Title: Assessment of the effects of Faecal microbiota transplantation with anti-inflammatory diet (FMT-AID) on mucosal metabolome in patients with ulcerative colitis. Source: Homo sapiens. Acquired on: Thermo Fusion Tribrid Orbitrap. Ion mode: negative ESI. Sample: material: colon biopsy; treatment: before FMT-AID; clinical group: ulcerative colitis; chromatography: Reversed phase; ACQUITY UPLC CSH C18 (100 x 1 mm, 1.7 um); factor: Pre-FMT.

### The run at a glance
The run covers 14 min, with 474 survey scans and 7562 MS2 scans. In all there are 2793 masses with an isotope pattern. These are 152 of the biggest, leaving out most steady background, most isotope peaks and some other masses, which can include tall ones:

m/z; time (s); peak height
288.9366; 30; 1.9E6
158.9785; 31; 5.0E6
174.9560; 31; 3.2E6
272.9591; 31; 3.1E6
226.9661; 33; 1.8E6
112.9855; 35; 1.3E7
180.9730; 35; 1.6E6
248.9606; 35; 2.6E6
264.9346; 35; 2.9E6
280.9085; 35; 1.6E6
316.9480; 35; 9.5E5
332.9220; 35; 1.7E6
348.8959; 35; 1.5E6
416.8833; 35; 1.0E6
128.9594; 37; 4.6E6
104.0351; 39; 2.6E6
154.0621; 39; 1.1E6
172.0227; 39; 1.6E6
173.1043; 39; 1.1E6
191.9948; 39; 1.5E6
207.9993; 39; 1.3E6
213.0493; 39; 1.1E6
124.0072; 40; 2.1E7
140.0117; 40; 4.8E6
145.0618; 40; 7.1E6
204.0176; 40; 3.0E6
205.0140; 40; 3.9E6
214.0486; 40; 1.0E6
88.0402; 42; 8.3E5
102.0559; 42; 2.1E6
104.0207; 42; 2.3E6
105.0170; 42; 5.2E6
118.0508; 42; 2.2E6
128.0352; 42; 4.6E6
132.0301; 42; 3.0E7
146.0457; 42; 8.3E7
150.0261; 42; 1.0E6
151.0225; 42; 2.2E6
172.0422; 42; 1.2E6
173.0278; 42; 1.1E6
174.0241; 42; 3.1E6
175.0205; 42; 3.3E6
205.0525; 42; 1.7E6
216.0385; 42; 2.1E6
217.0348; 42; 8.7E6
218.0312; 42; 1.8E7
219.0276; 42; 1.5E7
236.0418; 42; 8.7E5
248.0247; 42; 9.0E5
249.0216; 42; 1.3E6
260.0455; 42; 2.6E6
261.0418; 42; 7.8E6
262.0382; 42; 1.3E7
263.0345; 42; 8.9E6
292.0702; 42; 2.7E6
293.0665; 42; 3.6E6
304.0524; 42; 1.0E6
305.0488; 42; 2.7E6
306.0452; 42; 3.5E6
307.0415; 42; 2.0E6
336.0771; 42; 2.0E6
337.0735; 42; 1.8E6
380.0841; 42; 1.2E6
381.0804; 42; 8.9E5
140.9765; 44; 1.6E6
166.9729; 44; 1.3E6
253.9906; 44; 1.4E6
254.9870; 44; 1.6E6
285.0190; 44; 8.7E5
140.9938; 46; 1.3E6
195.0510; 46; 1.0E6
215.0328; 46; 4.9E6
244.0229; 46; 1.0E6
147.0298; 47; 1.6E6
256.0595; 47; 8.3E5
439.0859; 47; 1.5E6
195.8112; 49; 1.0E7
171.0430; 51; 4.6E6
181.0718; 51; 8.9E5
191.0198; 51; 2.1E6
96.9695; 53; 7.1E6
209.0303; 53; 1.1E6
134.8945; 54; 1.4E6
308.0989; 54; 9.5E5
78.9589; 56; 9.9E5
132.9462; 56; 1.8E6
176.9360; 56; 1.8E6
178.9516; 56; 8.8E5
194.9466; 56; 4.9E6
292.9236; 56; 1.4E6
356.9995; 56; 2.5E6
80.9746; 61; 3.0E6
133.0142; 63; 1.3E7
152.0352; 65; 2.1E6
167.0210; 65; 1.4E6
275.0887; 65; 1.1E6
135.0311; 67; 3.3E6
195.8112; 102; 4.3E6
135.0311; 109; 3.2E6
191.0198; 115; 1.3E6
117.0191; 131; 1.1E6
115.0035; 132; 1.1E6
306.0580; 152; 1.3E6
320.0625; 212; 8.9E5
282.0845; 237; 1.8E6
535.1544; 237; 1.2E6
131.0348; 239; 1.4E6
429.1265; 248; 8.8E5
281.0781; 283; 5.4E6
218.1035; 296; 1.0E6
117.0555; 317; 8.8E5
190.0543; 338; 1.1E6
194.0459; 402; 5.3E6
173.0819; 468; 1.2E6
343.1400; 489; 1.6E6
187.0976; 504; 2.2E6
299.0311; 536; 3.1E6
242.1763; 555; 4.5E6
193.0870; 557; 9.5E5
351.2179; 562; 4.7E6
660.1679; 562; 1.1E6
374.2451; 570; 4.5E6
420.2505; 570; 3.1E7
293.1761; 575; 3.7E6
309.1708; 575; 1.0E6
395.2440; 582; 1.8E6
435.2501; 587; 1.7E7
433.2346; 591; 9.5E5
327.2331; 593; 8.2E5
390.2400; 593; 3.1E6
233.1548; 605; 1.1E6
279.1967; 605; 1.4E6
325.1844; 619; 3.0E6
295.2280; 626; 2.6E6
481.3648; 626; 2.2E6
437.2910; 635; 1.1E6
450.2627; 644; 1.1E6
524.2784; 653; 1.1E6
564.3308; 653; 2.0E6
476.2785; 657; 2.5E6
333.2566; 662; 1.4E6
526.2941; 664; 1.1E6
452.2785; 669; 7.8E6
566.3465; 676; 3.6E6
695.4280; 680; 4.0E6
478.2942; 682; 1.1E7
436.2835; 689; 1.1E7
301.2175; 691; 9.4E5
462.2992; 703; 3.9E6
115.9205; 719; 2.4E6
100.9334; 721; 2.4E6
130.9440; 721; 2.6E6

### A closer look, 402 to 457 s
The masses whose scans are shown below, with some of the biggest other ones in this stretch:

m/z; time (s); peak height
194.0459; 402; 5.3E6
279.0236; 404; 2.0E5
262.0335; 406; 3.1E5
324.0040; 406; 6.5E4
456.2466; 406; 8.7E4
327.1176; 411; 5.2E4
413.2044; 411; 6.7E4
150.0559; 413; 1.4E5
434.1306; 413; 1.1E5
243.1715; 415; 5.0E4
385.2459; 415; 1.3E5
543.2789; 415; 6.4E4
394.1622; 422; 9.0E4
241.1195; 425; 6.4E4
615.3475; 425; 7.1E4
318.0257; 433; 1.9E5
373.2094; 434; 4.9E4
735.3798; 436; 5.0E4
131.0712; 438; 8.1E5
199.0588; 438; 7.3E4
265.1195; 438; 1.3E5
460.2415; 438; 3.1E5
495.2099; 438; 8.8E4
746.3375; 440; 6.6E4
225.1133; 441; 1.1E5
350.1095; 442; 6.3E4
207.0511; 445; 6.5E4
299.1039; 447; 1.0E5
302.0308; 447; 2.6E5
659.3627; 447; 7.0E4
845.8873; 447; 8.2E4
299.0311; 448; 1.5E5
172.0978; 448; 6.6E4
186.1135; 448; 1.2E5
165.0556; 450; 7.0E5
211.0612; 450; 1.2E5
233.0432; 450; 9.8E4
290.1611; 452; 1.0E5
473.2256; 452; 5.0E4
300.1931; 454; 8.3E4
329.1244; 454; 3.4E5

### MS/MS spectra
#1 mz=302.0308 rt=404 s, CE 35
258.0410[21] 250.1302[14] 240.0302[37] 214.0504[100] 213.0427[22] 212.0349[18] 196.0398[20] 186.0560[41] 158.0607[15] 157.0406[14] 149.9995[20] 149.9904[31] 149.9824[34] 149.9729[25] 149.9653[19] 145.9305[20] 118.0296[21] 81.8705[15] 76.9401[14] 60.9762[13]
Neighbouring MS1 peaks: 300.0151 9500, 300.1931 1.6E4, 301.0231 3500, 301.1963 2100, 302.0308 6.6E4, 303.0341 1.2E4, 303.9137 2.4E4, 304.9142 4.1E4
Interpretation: C14H8NO7-; most likely C14H9NO7 as [M-H]-. No structure assigned. Estimated probability 0.85.
Assigned peaks:
  258.0410 C13H8NO5-
  214.0504 C12H8NO3-
  213.0427 C12H7NO3-•
  186.0560 C11H8NO2-
  118.0296 C7H4NO-

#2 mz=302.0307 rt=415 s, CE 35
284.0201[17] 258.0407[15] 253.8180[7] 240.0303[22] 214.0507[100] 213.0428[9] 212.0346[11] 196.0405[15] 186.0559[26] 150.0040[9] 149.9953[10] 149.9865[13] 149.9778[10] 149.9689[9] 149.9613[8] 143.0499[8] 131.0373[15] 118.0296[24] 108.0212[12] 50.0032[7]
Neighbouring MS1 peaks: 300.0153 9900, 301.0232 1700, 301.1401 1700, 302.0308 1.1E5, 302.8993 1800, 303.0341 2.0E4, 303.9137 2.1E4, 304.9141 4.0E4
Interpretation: C14H8NO7-; most likely C14H9NO7 as [M-H]-. No structure assigned. Estimated probability 0.95.
Assigned peaks:
  258.0407 C13H8NO5-
  214.0507 C12H8NO3-
  186.0559 C11H8NO2-
  131.0373 C8H5NO-•
  118.0296 C7H4NO-
  108.0212 C6H4O2-•
  50.0032 C3N-

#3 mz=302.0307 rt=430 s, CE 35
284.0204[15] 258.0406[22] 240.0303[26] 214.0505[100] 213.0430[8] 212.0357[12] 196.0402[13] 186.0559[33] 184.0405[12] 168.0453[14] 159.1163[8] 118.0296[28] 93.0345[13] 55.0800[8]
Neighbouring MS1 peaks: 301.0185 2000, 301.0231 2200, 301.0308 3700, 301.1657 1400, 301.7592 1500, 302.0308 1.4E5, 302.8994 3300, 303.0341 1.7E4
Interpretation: C14H8NO7-; most likely C14H9NO7 as [M-H]-. No structure assigned. Estimated probability 0.98.
Assigned peaks:
  258.0406 C13H8NO5-
  214.0505 C12H8NO3-
  186.0559 C11H8NO2-
  184.0405 C11H6NO2-
  168.0453 C11H6NO-
  118.0296 C7H4NO-

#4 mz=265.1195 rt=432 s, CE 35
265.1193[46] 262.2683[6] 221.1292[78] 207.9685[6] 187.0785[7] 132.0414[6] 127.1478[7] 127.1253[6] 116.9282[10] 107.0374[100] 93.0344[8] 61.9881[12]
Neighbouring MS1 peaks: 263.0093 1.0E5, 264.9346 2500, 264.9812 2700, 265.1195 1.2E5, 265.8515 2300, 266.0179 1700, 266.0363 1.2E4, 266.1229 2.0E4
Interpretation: The ion is C13H17N2O4-. Estimated probability 0.98.
Assigned peaks:
  265.1193 precursor
  221.1292 C12H17N2O2-
  107.0374 C6H5NO-•
  93.0344 C6H5O-

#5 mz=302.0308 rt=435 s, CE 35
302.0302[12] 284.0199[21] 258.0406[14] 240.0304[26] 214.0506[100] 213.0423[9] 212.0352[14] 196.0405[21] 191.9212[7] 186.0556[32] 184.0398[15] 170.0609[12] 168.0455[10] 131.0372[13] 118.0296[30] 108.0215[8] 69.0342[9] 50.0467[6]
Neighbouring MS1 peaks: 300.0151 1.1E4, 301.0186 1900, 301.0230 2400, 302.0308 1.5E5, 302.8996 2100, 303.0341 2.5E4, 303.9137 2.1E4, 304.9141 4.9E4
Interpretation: C14H8NO7-; most likely C14H9NO7 as [M-H]-. No structure assigned. Estimated probability 0.99.
Assigned peaks:
  302.0302 precursor
  258.0406 C13H8NO5-
  214.0506 C12H8NO3-
  186.0556 C11H8NO2-
  184.0398 C11H6NO2-
  170.0609 C11H8NO-
  168.0455 C11H6NO-
  131.0372 C8H5NO-•
  118.0296 C7H4NO-

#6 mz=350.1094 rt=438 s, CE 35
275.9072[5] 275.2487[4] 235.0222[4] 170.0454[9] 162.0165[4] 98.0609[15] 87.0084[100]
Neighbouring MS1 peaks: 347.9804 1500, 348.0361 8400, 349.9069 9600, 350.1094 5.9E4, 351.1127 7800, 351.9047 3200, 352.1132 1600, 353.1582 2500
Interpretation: C13H20NO10-; most likely C13H21NO10 as [M-H]-. No structure assigned. Estimated probability 0.94. Likely class: Organooxygen compounds.
Assigned peaks:
  170.0454 C7H8NO4-
  98.0609 C5H8NO-
  87.0084 C3H3O3-
Chance of each structure for C13H21NO10 [M-H]-:
  0.49 N-Acetyl-9-O-acetylneuraminic acid, CC(=O)NC1C(O)CC(O)(C(=O)O)OC1C(O)C(O)COC(C)=O
  0.11 7-O-Acetyl-N-acetylneuraminic acid, CC(=O)NC1C(O)CC(O)(C(=O)O)OC1C(OC(C)=O)C(O)CO
  0.06 CC(=O)NC1C(OC(C)=O)CC(O)(C(=O)O)OC1C(O)C(O)CO
  0.04 CC(=O)NC1C(O)CC(O)(C(=O)O)OC1C(O)C(CO)OC(C)=O
  0.30 not listed

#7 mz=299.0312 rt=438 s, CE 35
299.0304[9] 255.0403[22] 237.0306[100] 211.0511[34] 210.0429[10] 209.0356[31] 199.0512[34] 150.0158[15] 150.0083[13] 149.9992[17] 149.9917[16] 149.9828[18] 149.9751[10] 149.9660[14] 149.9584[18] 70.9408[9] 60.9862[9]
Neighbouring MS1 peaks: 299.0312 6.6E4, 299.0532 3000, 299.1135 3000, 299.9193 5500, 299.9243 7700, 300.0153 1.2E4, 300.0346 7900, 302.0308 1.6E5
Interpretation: C14H7N2O6-; most likely C14H8N2O6 as [M-H]-. No structure assigned. Estimated probability 0.95. Likely class: Diazanaphthalenes.
Assigned peaks:
  299.0304 precursor
  255.0403 C13H7N2O4-
  211.0511 C12H7N2O2-
  199.0512 C11H7N2O2-
Chance of each structure for C14H8N2O6 [M-H]-:
  0.50 Cinnabarinic acid, Nc1c(C(=O)O)c2nc3c(C(=O)O)cccc3oc-2cc1=O
  0.50 not listed

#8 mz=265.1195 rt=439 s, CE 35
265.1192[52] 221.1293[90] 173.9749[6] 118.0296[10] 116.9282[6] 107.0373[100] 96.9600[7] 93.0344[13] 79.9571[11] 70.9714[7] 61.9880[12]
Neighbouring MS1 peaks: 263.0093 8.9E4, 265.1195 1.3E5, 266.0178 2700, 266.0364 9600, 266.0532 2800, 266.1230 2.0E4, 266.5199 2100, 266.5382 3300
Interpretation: The ion is C13H17N2O4-. Estimated probability 0.98.
Assigned peaks:
  265.1192 precursor
  221.1293 C12H17N2O2-
  118.0296 C7H4NO-
  107.0373 C6H5NO-•
  93.0344 C6H5O-

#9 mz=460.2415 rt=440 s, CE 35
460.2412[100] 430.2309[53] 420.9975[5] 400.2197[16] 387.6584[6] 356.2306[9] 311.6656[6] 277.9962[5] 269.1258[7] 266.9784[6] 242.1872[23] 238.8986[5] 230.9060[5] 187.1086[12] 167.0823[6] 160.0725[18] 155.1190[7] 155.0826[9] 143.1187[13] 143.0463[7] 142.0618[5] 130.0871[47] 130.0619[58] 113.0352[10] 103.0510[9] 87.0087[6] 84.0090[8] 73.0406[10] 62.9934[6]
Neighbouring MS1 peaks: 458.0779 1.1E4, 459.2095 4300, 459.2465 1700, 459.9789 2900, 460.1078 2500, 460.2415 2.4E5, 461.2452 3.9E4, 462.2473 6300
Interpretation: The ion is C19H34N5O8-. Estimated probability 0.99. Likely class: Polypeptides.
Assigned peaks:
  460.2412 precursor
  430.2309 C18H32N5O7-
  400.2197 C17H30N5O6-
  356.2306 C18H32N2O5-•
  269.1258 C11H17N4O4-
  242.1872 C12H24N3O2-
  187.1086 C8H15N2O3-
  167.0823 C8H11N2O2-
  160.0725 C5H10N3O3-
  155.1190 C8H15N2O-
  155.0826 C7H11N2O2-
  143.1187 C7H15N2O-
  143.0463 C5H7N2O3-
  142.0618 C5H8N3O2-
  130.0871 C6H12NO2-
  130.0619 C4H8N3O2-
  113.0352 C4H5N2O2-
  103.0510 C3H7N2O2-
  87.0087 C3H3O3-
  84.0090 C3H2NO2-
  73.0406 C2H5N2O-

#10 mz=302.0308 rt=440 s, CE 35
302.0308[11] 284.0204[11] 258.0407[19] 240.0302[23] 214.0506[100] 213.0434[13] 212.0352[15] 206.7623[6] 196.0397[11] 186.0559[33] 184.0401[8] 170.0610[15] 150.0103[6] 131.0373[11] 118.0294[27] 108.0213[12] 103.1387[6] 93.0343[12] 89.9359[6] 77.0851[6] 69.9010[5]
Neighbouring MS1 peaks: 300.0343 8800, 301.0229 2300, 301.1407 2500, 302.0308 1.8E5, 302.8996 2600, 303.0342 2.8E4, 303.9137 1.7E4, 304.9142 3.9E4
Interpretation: C14H8NO7-; most likely C14H9NO7 as [M-H]-. No structure assigned. Estimated probability 0.98.
Assigned peaks:
  302.0308 precursor
  258.0407 C13H8NO5-
  214.0506 C12H8NO3-
  213.0434 C12H7NO3-•
  186.0559 C11H8NO2-
  184.0401 C11H6NO2-
  170.0610 C11H8NO-
  131.0373 C8H5NO-•
  118.0294 C7H4NO-
  108.0213 C6H4O2-•

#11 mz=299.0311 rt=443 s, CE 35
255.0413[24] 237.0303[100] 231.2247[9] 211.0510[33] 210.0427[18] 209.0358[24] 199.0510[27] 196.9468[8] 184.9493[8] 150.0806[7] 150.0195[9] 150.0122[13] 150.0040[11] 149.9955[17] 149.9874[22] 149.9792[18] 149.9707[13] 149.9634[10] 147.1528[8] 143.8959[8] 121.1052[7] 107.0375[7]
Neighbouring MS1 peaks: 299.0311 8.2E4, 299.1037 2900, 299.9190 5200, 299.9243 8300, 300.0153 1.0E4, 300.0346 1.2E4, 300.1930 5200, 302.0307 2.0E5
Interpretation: C14H7N2O6-; most likely C14H8N2O6 as [M-H]-. No structure assigned. Estimated probability 0.93. Likely class: Diazanaphthalenes.
Assigned peaks:
  255.0413 C13H7N2O4-
  211.0510 C12H7N2O2-
  199.0510 C11H7N2O2-
Chance of each structure for C14H8N2O6 [M-H]-:
  0.50 Cinnabarinic acid, Nc1c(C(=O)O)c2nc3c(C(=O)O)cccc3oc-2cc1=O
  0.50 not listed

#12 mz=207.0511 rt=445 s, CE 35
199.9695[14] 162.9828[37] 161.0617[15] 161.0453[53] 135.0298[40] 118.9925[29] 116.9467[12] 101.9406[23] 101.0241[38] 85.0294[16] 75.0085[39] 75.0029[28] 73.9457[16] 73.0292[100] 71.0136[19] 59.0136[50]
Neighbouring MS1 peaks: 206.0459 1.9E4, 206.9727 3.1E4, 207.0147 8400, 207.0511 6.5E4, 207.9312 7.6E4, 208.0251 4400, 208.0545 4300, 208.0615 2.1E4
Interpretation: The ion is C7H11O7-. Estimated probability 1.00.
Assigned peaks:
  161.0453 C6H9O5-
  135.0298 C4H7O5-
  101.0241 C4H5O3-
  85.0294 C4H5O2-
  75.0085 C2H3O3-
  73.0292 C3H5O2-
  71.0136 C3H3O2-
  59.0136 C2H3O2-

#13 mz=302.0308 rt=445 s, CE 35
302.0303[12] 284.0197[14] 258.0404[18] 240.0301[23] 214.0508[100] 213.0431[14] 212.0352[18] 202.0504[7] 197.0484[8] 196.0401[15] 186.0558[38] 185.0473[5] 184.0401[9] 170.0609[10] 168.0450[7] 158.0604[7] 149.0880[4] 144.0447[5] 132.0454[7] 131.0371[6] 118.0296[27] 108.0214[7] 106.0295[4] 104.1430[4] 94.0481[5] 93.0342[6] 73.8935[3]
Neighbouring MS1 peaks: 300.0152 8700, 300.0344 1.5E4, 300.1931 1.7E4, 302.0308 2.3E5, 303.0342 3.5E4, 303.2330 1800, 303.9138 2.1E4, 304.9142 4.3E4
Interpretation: C14H8NO7-; most likely C14H9NO7 as [M-H]-. No structure assigned. Estimated probability 1.00.
Assigned peaks:
  302.0303 precursor
  258.0404 C13H8NO5-
  214.0508 C12H8NO3-
  213.0431 C12H7NO3-•
  202.0504 C11H8NO3-
  186.0558 C11H8NO2-
  184.0401 C11H6NO2-
  170.0609 C11H8NO-
  168.0450 C11H6NO-
  118.0296 C7H4NO-
  106.0295 C6H4NO-

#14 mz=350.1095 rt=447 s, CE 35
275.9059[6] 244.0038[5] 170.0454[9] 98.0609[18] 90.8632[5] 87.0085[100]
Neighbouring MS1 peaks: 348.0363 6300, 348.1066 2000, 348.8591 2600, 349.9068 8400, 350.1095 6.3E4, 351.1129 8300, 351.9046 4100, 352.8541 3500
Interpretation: C13H20NO10-; most likely C13H21NO10 as [M-H]-. No structure assigned. Estimated probability 0.94.
Assigned peaks:
  170.0454 C7H8NO4-
  98.0609 C5H8NO-
  87.0085 C3H3O3-
Chance of each structure for C13H21NO10 [M-H]-:
  0.49 N-Acetyl-9-O-acetylneuraminic acid, CC(=O)NC1C(O)CC(O)(C(=O)O)OC1C(O)C(O)COC(C)=O
  0.11 7-O-Acetyl-N-acetylneuraminic acid, CC(=O)NC1C(O)CC(O)(C(=O)O)OC1C(OC(C)=O)C(O)CO
  0.06 CC(=O)NC1C(OC(C)=O)CC(O)(C(=O)O)OC1C(O)C(O)CO
  0.04 CC(=O)NC1C(O)CC(O)(C(=O)O)OC1C(O)C(CO)OC(C)=O
  0.30 not listed

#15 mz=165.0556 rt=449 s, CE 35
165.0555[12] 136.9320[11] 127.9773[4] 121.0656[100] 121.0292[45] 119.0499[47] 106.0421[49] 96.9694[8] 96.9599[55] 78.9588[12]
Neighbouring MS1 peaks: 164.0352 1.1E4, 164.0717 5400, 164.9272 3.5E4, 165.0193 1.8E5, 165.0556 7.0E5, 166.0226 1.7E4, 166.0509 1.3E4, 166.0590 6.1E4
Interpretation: 3-(3-Hydroxyphenyl)propionic acid, C9H10O3, [M-H]-, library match (level 2). SMILES c1ccc(CCC(=O)O)cc1O. (Phenylpropanoids and polyketides / Phenylpropanoic acids).
Assigned peaks:
  165.0555 precursor
  121.0656 C8H9O-
  121.0292 C7H5O2-
  119.0499 C8H7O-
  106.0421 C7H6O-•

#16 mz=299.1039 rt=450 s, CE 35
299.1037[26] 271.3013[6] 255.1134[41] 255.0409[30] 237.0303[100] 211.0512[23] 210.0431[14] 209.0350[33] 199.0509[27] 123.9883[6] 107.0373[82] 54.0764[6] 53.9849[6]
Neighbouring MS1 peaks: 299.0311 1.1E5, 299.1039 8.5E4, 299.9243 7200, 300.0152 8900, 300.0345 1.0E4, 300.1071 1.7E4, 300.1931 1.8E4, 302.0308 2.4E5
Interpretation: C16H15N2O4-; most likely C16H16N2O4 as [M-H]-. No structure assigned. Estimated probability 0.95.
Assigned peaks:
  299.1037 precursor
  255.1134 C15H15N2O2-
  255.0409 C13H7N2O4-
  211.0512 C12H7N2O2-
  199.0509 C11H7N2O2-
  107.0373 C6H5NO-•
Chance of each structure for C16H16N2O4 [M-H]-:
  0.22 NPPB, O=C(O)c1cc([N+](=O)[O-])ccc1NCCCc1ccccc1
  0.78 not listed

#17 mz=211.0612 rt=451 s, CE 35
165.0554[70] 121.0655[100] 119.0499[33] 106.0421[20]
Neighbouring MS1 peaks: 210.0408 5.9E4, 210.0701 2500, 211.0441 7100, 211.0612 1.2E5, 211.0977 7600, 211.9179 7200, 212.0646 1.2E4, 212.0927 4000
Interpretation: Elutes with scan 15, and the two masses fit one molecule, C9H10O3, as [M-H]- there and [M+HCOO]- here. The ion is then C10H11O5-.
Assigned peaks:
  165.0554 C9H9O3-
  121.0655 C8H9O-
  119.0499 C8H7O-
  106.0421 C7H6O-•

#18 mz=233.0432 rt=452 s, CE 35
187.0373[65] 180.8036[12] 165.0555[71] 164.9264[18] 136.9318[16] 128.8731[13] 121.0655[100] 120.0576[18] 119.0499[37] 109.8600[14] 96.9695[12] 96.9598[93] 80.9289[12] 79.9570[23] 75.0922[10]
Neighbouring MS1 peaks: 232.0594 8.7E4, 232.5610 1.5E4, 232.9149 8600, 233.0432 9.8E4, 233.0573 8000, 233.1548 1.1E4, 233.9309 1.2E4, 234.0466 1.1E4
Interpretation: Comes out with scan 15, and the two masses fit one molecule, C9H10O3, as [M-H]- there and [M-H+HCOONa]- here. That would make the ion C10H10NaO5-.
Assigned peaks:
  187.0373 C9H8NaO3-
  165.0555 C9H9O3-
  121.0655 C8H9O-
  120.0576 C8H8O-•
  119.0499 C8H7O-

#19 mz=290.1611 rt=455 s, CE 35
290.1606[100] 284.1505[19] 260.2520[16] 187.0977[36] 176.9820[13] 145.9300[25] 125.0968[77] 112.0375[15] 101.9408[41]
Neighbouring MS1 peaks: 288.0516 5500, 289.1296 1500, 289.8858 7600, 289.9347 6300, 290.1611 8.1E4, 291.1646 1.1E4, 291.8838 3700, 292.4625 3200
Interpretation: Ion formula probably C13H24NO6-.

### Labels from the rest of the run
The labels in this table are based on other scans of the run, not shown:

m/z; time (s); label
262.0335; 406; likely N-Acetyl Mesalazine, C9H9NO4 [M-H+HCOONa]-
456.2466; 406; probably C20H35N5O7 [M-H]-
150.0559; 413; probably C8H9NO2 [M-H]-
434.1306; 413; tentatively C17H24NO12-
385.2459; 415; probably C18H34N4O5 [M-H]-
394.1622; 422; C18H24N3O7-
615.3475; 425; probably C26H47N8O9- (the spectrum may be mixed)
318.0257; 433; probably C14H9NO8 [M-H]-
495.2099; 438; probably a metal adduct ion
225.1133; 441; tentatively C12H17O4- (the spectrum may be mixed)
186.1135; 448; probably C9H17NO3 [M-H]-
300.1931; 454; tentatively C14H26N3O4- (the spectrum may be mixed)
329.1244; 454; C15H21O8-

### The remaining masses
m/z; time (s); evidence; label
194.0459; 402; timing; probably [M-H]- of the molecule that gives 262.0335 (likely N-Acetyl Mesalazine)
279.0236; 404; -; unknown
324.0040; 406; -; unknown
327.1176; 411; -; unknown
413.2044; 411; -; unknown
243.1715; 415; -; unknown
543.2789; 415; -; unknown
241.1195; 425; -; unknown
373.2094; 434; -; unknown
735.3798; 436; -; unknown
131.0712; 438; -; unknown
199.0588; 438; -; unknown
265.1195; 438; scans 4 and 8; C13H17N2O4-
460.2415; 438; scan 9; C19H34N5O8-
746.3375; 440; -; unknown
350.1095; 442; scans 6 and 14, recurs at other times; probably C13H21NO10 [M-H]- (perhaps background, or a peak's tail)
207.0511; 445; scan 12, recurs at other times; C7H11O7- (perhaps background, or a peak's tail)
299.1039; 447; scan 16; probably C16H16N2O4 [M-H]-
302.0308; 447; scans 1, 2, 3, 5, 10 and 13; probably C14H9NO7 [M-H]-
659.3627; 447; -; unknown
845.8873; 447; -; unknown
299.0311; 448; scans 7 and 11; probably C14H8N2O6 [M-H]-
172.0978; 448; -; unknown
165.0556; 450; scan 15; putatively 3-(3-Hydroxyphenyl)propionic acid, C9H10O3 [M-H]-
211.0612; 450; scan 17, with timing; probably [M+HCOO]- of the molecule that gives 165.0556 (putatively 3-(3-Hydroxyphenyl)propionic acid)
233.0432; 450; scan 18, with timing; probably [M-H+HCOONa]- of the molecule that gives 165.0556 (putatively 3-(3-Hydroxyphenyl)propionic acid)
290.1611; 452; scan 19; tentatively C13H24NO6-
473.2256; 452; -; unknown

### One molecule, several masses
- At 406 s, 2 masses probably come from one molecule, likely N-Acetyl Mesalazine (C9H9NO4): 262.0335 [M-H+HCOONa]- and 194.0459 [M-H]-.
- At 450 s, 3 masses probably come from one molecule, putatively 3-(3-Hydroxyphenyl)propionic acid (C9H10O3): 165.0556 [M-H]-, 211.0612 [M+HCOO]- and 233.0432 [M-H+HCOONa]-.